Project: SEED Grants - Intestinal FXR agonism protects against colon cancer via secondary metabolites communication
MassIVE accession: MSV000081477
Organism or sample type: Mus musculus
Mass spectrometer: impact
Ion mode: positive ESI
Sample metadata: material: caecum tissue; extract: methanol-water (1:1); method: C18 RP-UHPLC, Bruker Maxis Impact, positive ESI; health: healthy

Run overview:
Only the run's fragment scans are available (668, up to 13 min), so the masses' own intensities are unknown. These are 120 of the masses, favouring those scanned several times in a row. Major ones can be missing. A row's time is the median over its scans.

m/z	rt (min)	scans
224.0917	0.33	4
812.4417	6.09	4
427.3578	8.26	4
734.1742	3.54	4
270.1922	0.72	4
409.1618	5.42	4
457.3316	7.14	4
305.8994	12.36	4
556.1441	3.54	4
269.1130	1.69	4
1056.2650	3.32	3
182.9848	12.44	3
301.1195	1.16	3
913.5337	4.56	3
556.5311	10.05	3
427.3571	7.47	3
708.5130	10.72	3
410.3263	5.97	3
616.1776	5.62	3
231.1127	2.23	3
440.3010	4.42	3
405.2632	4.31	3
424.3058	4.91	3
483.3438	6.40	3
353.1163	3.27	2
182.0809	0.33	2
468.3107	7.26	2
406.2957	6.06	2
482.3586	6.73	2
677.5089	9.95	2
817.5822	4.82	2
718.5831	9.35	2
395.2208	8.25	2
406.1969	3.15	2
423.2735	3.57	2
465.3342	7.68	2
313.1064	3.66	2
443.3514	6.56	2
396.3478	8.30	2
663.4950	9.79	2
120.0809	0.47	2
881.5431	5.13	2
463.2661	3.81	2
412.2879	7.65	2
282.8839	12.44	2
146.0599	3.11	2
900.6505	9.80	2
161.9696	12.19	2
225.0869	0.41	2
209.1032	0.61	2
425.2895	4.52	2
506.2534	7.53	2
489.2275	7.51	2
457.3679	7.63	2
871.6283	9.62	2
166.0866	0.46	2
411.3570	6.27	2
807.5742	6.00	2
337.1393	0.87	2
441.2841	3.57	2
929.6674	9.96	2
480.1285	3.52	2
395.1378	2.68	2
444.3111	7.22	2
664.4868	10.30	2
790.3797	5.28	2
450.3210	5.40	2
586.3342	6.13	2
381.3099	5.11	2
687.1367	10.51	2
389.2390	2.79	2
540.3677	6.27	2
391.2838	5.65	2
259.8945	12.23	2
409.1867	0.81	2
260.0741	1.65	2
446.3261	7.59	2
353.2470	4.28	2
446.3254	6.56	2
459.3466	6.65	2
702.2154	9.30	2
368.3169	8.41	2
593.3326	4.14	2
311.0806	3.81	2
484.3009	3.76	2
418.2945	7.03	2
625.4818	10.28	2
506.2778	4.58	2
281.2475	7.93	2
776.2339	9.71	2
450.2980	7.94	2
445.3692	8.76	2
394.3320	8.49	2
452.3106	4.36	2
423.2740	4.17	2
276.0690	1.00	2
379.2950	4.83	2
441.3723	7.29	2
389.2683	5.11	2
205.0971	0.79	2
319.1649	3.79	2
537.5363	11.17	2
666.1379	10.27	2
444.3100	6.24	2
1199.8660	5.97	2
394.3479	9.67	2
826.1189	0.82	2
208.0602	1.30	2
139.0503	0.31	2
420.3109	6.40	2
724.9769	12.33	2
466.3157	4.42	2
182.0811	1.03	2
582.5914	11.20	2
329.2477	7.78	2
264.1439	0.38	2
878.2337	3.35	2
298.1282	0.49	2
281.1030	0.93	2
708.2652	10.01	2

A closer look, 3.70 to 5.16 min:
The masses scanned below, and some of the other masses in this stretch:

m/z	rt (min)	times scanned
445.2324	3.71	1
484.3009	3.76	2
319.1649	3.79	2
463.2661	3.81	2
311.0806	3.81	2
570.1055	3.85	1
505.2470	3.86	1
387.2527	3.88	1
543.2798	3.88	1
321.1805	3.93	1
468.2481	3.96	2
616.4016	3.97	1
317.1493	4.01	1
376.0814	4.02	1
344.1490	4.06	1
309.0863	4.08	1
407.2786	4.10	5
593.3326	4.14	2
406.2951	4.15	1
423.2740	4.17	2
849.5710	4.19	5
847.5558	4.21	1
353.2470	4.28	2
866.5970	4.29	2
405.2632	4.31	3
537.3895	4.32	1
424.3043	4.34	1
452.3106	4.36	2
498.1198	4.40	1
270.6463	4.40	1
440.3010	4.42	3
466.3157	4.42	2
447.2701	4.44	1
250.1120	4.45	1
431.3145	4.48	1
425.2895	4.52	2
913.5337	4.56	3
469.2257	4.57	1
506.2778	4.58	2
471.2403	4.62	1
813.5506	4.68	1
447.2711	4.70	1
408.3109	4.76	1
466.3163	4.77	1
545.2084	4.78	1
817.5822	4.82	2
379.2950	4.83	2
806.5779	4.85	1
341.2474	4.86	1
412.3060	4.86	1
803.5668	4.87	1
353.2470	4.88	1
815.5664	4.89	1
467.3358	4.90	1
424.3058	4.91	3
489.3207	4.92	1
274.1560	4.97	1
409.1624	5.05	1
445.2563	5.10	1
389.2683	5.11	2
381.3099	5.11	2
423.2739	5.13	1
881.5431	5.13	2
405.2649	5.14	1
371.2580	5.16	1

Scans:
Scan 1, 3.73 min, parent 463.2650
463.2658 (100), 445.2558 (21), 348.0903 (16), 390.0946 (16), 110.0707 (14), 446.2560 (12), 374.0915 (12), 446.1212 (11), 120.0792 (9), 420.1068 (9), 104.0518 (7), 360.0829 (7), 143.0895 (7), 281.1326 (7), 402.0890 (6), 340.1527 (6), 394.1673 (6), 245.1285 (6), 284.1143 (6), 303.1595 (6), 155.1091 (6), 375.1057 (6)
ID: Neutral losses: H2O to 445.2558. Small ions: 110.0707 C5H8N3+. Possible markers: 110.0707 (histidine immonium). No formula scored well. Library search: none.

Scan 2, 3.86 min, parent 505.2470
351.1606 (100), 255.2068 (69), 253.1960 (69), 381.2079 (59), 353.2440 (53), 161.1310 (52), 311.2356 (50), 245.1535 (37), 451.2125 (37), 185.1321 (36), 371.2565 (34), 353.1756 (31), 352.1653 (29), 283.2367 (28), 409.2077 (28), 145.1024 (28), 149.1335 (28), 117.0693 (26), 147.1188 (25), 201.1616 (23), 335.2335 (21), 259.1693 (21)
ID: Small ions: 117.0693 C9H9+. No formula scored well. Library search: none.

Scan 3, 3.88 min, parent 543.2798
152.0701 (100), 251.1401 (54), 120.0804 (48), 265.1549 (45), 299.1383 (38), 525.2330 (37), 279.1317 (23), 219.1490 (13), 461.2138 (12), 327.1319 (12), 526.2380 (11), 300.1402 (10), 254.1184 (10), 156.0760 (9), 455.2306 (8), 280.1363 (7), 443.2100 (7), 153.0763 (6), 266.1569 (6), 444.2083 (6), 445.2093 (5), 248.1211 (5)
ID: Likely formula C28H38N4O7 ([M+H]+, ion C28H39N4O7+). Confidence 0.95.
Peak formulas, by exact mass:
120.0804 C8H10N+
152.0701 C8H10NO2+
156.0760 C6H10N3O2+
219.1490 C13H19N2O+
254.1184 C16H16NO2+
265.1549 C14H21N2O3+
299.1383 C17H19N2O3+
327.1319 C15H21NO7+•
445.2093 C22H29N4O6+ loss of C6H10O
461.2138 C23H31N3O7+•

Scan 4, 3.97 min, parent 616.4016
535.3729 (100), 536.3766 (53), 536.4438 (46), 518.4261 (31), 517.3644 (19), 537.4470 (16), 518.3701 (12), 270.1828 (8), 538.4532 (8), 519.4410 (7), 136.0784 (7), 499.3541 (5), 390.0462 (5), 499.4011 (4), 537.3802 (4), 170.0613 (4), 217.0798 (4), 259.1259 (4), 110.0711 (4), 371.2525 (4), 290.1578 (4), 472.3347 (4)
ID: Neutral losses: SO3 to 536.4438, H3PO4 to 518.4261. No formula scored well. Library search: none.

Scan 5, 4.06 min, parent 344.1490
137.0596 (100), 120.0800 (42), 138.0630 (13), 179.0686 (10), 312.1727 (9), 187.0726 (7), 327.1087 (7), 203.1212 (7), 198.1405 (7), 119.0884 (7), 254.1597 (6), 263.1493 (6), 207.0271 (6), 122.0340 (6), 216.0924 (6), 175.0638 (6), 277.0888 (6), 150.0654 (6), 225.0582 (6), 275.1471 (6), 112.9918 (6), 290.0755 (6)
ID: Likely formula C19H21NO5 ([M+H]+, ion C19H22NO5+). Confidence 0.78.
Peak formulas, by exact mass:
120.0800 C8H10N+
137.0596 C8H9O2+

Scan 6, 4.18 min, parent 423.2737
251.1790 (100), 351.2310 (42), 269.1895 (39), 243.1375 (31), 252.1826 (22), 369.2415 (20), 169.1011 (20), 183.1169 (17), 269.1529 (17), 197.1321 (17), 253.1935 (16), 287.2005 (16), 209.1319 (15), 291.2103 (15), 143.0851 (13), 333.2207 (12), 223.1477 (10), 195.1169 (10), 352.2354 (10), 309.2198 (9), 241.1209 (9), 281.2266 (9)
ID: Likely formula C24H38O6 ([M+H]+, ion C24H39O6+). Much of the strong signal is not assigned to this ion.

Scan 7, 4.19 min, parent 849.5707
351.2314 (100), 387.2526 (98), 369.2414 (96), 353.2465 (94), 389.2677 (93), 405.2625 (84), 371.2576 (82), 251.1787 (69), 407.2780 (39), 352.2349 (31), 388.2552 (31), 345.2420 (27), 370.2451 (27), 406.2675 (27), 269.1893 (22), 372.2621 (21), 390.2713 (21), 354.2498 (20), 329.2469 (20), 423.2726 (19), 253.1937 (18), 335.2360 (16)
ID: The ion is C48H81O12+. Confidence 0.98.
Peak formulas, by exact mass:
251.1787 C19H23+
269.1893 C19H25O+
329.2469 C22H33O2+
335.2360 C24H31O+
345.2420 C22H33O3+
351.2314 C24H31O2+
353.2465 C24H33O2+
369.2414 C24H33O3+
371.2576 C24H35O3+
387.2526 C24H35O4+
389.2677 C24H37O4+
405.2625 C24H37O5+
407.2780 C24H39O5+
423.2726 C24H39O6+

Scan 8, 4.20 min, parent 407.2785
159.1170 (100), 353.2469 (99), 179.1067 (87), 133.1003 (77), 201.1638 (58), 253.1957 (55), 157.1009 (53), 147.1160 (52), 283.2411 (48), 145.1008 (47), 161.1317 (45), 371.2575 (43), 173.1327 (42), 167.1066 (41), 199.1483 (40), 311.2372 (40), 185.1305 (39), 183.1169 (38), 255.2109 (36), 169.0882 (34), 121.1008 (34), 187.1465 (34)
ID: The ion is C24H39O5+. May be an in-source fragment. Confidence 1.00.
Peak formulas, by exact mass:
121.1008 C9H13+
133.1003 C10H13+
145.1008 C11H13+
147.1160 C11H15+
157.1009 C12H13+
159.1170 C12H15+
161.1317 C12H17+
167.1066 C10H15O2+
173.1327 C13H17+
179.1067 C11H15O2+
183.1169 C14H15+
199.1483 C15H19+
201.1638 C15H21+
255.2109 C19H27+
283.2411 C21H31+
311.2372 C22H31O+
353.2469 C24H33O2+ loss of 3 H2O
371.2575 C24H35O3+ loss of 2 H2O

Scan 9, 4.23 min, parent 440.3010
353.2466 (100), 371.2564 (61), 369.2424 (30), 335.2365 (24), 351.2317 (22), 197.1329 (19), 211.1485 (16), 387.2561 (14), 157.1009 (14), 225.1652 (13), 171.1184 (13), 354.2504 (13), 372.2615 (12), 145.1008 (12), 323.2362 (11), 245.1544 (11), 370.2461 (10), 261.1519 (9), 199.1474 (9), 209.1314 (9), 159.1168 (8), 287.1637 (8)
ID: Best ion formula, uncertain: C24H42NO6+. Another ion of the same compound would help confirm this.

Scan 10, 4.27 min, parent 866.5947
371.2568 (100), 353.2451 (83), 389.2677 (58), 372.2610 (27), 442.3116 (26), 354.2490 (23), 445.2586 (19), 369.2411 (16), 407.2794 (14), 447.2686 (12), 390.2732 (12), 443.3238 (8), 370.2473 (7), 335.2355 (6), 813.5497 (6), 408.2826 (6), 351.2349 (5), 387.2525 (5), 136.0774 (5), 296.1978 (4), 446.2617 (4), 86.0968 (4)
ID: Best ion formula, uncertain: C48H84NO12+. Another ion of the same compound would help confirm this. Confidence 0.83.
Peak formulas, by exact mass:
86.0968 C5H12N+
369.2411 C24H33O3+
371.2568 C24H35O3+
387.2525 C24H35O4+
389.2677 C24H37O4+
407.2794 C24H39O5+
442.3116 C31H40NO+
445.2586 C26H37O6+
447.2686 C33H35O+
813.5497 C48H77O10+ loss of 2 H2O + NH3

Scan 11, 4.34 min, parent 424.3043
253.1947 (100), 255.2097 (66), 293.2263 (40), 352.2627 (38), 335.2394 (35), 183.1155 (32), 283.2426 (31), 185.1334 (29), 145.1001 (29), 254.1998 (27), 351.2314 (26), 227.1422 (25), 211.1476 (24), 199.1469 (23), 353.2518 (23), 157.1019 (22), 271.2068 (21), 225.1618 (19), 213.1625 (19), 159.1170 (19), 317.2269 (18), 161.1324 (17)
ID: Small ions: 161.1324 C12H17+, 159.1170 C12H15+. No formula scored well. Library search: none.

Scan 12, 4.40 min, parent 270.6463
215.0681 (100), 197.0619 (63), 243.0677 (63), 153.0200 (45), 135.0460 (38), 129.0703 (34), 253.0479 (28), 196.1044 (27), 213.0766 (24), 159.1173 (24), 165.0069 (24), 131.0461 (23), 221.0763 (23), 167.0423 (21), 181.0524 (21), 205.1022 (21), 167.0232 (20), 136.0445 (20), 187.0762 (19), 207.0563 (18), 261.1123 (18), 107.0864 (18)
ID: No formula scored well. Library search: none.

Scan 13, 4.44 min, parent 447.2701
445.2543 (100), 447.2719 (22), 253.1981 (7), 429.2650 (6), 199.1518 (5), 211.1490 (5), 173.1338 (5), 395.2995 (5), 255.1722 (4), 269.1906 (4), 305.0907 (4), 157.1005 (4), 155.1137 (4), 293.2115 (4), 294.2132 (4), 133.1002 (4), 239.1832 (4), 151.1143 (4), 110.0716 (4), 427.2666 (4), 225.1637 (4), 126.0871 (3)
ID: Best ion formula, uncertain: C24H40NaO6+. A better scan would help confirm this.

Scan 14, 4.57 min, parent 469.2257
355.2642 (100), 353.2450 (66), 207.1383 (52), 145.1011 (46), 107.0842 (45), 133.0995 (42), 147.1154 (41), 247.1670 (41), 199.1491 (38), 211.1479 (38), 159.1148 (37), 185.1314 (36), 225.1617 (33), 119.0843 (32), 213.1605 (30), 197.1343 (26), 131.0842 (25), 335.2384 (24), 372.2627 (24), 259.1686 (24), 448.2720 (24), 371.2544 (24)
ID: Best ion formula, uncertain: C24H37O7S+. Another ion of the same compound would help confirm this.

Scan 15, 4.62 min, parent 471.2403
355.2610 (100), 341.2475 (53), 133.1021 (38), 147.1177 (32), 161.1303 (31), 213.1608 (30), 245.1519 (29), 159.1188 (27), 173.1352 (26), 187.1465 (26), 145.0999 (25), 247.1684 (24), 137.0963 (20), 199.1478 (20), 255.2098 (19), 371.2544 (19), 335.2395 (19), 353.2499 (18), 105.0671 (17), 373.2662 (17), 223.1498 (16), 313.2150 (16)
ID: Likely formula C24H38O7S ([M+H]+, ion C24H39O7S+).

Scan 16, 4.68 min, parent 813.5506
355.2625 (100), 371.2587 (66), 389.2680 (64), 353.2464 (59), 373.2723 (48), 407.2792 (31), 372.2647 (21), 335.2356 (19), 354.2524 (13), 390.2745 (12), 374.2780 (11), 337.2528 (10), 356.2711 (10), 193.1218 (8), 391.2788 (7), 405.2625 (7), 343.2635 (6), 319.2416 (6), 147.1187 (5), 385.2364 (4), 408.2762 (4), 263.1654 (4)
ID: The ion is C48H77O10+. A better scan would help confirm this. Confidence 0.97.
Peak formulas, by exact mass:
193.1218 C12H17O2+
319.2416 C24H31+
335.2356 C24H31O+
337.2528 C24H33O+
343.2635 C23H35O2+
353.2464 C24H33O2+
355.2625 C24H35O2+
356.2711 C24H36O2+•
371.2587 C24H35O3+
373.2723 C24H37O3+
385.2364 C24H33O4+
389.2680 C24H37O4+
405.2625 C24H37O5+
407.2792 C24H39O5+

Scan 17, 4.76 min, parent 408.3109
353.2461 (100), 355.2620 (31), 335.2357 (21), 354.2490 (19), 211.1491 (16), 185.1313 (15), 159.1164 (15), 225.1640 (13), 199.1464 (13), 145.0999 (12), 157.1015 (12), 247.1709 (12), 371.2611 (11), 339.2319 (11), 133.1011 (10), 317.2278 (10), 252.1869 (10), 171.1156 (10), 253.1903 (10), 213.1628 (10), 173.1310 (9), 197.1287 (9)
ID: Best ion formula, uncertain: C24H42NO4+. A better scan would help confirm this. Much of the strong signal is not assigned to this ion.

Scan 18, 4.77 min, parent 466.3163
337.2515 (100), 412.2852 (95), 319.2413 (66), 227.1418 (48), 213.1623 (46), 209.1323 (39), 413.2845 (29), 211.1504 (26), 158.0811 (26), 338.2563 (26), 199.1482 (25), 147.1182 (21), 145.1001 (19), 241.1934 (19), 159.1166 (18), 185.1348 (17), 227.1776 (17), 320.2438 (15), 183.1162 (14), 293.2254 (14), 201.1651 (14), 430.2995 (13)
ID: [M+H]+ of C26H43NO6, probably glycocholic acid, CC(CCC(=O)NCC(=O)O)C1CCC2C3C(O)CC4CC(O)CCC4(C)C3CC(O)C12C. Confidence 0.88.
Peak formulas, by exact mass:
158.0811 C7H12NO3+ (piece *C(C)CCC(=O)NCC(=O)O)
159.1166 C12H15+
183.1162 C14H15+
199.1482 C15H19+
209.1323 C16H17+
319.2413 C24H31+
337.2515 C24H33O+
412.2852 C26H38NO3+ loss of 3 H2O
Structure candidates for C26H43NO6 [M+H]+, most likely first:
glycocholic acid, CC(CCC(=O)NCC(=O)O)C1CCC2C3C(O)CC4CC(O)CCC4(C)C3CC(O)C12C 0.88
not listed 0.12

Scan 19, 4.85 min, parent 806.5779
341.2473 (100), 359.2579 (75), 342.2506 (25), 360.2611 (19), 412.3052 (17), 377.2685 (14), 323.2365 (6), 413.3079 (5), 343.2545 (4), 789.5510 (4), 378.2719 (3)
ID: Likely Norcholic acid, CC(CC(=O)O)C1CCC2C3C(O)CC4CC(O)CCC4(C)C3CC(O)C12C or a close isomer (C23H38O5, [2M+NH4]+). Another ion of the same compound would help confirm this. Confidence 0.80.
Peak formulas, by exact mass:
323.2365 C23H31O+
341.2473 C23H33O2+
359.2579 C23H35O3+
377.2685 C23H37O4+
412.3052 C23H42NO5+

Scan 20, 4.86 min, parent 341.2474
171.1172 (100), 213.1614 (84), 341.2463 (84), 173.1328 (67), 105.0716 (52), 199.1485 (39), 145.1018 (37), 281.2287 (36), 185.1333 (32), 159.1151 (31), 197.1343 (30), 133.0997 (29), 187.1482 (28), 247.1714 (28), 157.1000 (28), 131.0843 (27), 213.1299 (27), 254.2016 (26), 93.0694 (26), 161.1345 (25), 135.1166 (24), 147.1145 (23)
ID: The ion is C23H33O2+.

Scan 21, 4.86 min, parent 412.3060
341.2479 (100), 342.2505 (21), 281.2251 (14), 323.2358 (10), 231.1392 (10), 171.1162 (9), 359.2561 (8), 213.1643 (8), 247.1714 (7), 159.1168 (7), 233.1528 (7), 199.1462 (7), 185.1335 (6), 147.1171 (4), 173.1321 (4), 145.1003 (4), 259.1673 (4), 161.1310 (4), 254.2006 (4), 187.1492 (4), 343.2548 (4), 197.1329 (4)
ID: Appears at about the same time as scan 19, and the two masses fit one molecule, C23H38O5, as [2M+NH4]+ there and [M+NH4]+ here. Likely Norcholic acid, CC(CC(=O)O)C1CCC2C3C(O)CC4CC(O)CCC4(C)C3CC(O)C12C or a close isomer (C23H38O5, [M+NH4]+). Confidence 0.85.
Peak formulas, by exact mass:
145.1003 C11H13+
147.1171 C11H15+
159.1168 C12H15+
171.1162 C13H15+
173.1321 C13H17+
213.1643 C16H21+
323.2358 C23H31O+
341.2479 C23H33O2+
Structure candidates for C23H38O5 [M+NH4]+, most likely first:
Norcholic acid, CC(CC(=O)O)C1CCC2C3C(O)CC4CC(O)CCC4(C)C3CC(O)C12C 0.47
CC(CCC(=O)O)C1CCC2C1C(O)CC1C2C(O)CC2CC(O)CCC21C 0.10
Noravicholic acid, CC(CC(=O)O)C1C(O)CC2C3C(O)CC4CC(O)CCC4(C)C3CCC21C 0.06
CC12CCC(O)CC1CC(O)C1C2CC(O)C2(C)C(CCCC(=O)O)CCC12 0.05
not listed 0.32

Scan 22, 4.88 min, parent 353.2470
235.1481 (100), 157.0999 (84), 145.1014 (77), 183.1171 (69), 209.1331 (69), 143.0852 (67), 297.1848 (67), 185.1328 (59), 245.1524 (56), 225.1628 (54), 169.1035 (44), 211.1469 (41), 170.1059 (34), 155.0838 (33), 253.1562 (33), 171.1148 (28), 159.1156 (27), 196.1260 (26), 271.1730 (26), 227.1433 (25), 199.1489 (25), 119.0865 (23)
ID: The ion is C24H33O2+.

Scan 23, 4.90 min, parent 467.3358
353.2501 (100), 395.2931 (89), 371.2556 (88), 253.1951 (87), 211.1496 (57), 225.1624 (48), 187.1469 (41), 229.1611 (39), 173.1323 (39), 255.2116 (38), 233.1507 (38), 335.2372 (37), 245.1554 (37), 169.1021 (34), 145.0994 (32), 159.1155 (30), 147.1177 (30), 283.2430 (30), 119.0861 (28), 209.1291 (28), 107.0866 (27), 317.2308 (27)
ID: The ion is C27H47O6+.

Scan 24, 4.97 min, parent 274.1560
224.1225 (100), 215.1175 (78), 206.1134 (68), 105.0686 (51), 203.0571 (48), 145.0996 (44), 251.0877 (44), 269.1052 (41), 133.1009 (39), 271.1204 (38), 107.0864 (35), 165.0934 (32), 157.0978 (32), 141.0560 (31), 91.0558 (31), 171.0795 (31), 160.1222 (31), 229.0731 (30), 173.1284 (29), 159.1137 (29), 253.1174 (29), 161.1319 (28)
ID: Small ions: 161.1319 C12H17+, 133.1009 C10H13+. No formula scored well. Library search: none.

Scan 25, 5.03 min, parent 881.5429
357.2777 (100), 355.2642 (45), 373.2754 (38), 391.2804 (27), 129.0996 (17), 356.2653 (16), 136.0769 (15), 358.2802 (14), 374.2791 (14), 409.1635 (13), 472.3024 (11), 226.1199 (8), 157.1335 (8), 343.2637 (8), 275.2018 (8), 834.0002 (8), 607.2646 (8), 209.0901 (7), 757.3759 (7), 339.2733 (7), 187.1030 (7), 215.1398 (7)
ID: Small ions: 157.1335 C8H17N2O+. No formula scored well. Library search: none.

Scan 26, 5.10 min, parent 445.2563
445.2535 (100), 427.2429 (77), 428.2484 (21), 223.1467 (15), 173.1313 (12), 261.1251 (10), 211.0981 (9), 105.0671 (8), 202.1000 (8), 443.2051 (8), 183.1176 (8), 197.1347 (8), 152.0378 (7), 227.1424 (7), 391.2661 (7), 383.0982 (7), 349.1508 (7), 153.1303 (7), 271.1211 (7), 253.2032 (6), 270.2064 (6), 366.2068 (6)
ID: Best ion formula, uncertain: C24H38NaO6+.

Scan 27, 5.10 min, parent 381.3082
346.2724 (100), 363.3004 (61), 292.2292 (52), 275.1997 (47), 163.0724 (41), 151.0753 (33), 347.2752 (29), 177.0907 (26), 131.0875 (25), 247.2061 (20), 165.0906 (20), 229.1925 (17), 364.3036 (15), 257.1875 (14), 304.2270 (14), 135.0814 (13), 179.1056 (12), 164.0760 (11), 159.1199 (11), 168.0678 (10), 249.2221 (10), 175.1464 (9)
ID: Neutral losses: H2O + NH3 to 346.2724. No formula scored well. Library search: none.

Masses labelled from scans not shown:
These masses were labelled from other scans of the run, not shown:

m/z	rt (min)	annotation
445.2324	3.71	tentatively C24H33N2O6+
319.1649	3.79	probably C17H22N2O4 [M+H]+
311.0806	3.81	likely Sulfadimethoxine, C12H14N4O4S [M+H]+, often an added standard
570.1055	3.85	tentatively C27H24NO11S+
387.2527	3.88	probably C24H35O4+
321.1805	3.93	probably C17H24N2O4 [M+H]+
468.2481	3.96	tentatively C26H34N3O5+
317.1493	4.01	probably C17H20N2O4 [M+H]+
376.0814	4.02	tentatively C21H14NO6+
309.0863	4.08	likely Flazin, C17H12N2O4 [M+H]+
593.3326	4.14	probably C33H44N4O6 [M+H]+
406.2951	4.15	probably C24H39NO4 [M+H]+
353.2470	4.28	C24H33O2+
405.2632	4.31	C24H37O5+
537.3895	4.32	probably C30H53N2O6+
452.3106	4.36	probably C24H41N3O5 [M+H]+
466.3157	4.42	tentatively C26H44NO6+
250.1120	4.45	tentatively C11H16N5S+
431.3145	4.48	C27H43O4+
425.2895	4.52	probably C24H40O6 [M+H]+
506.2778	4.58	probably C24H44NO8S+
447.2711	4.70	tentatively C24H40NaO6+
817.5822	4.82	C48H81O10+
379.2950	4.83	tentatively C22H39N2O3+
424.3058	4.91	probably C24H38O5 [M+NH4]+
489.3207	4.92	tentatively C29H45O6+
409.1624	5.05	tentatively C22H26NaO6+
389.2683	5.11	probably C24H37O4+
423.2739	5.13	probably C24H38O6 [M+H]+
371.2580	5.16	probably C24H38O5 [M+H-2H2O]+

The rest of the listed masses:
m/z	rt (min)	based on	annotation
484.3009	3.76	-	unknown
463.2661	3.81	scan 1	unknown
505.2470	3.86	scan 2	unknown
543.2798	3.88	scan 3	probably C28H38N4O7 [M+H]+
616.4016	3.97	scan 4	unknown
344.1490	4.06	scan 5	probably C19H21NO5 [M+H]+
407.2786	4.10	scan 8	C24H39O5+
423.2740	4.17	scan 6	probably C24H38O6 [M+H]+ (the spectrum may be mixed)
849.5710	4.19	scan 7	C48H81O12+
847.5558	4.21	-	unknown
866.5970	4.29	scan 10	tentatively C48H84NO12+
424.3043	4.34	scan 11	unknown
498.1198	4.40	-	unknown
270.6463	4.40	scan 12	unknown
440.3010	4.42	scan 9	tentatively C24H42NO6+
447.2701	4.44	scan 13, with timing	probably [M+Na]+ of the molecule that gives 425.2895 (C24H40O6)
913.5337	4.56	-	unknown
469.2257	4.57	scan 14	tentatively C24H37O7S+
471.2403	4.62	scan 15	probably C24H38O7S [M+H]+
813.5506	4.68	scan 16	probably C48H77O10+
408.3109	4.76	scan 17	tentatively C24H42NO4+ (the spectrum may be mixed)
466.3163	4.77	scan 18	likely glycocholic acid, C26H43NO6 [M+H]+
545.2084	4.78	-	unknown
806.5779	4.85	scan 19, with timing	probably [2M+NH4]+ of the molecule that gives 412.3060 (likely Norcholic acid or an isomer)
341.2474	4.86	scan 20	probably C23H33O2+
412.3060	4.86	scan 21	likely Norcholic acid or an isomer, C23H38O5 [M+NH4]+
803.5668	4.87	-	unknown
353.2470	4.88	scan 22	probably C24H33O2+
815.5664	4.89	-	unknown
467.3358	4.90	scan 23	probably C27H47O6+
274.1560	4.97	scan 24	unknown
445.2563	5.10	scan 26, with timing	probably [M+Na]+ of the molecule that gives 423.2739 (C24H38O6)
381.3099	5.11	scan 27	unknown
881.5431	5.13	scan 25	unknown
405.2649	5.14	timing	probably [M+H-H2O]+ of the molecule that gives 423.2739 (C24H38O6)

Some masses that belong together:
- At 4.52 min, 2 masses probably come from one molecule, C24H40O6: 425.2895 [M+H]+ and 447.2701 [M+Na]+.
- At 4.86 min, 2 masses probably come from one molecule, likely Norcholic acid or an isomer (C23H38O5): 412.3060 [M+NH4]+ and 806.5779 [2M+NH4]+.
- At 5.13 min, 3 masses probably come from one molecule, C24H38O6: 423.2739 [M+H]+, 445.2563 [M+Na]+ and 405.2649 [M+H-H2O]+.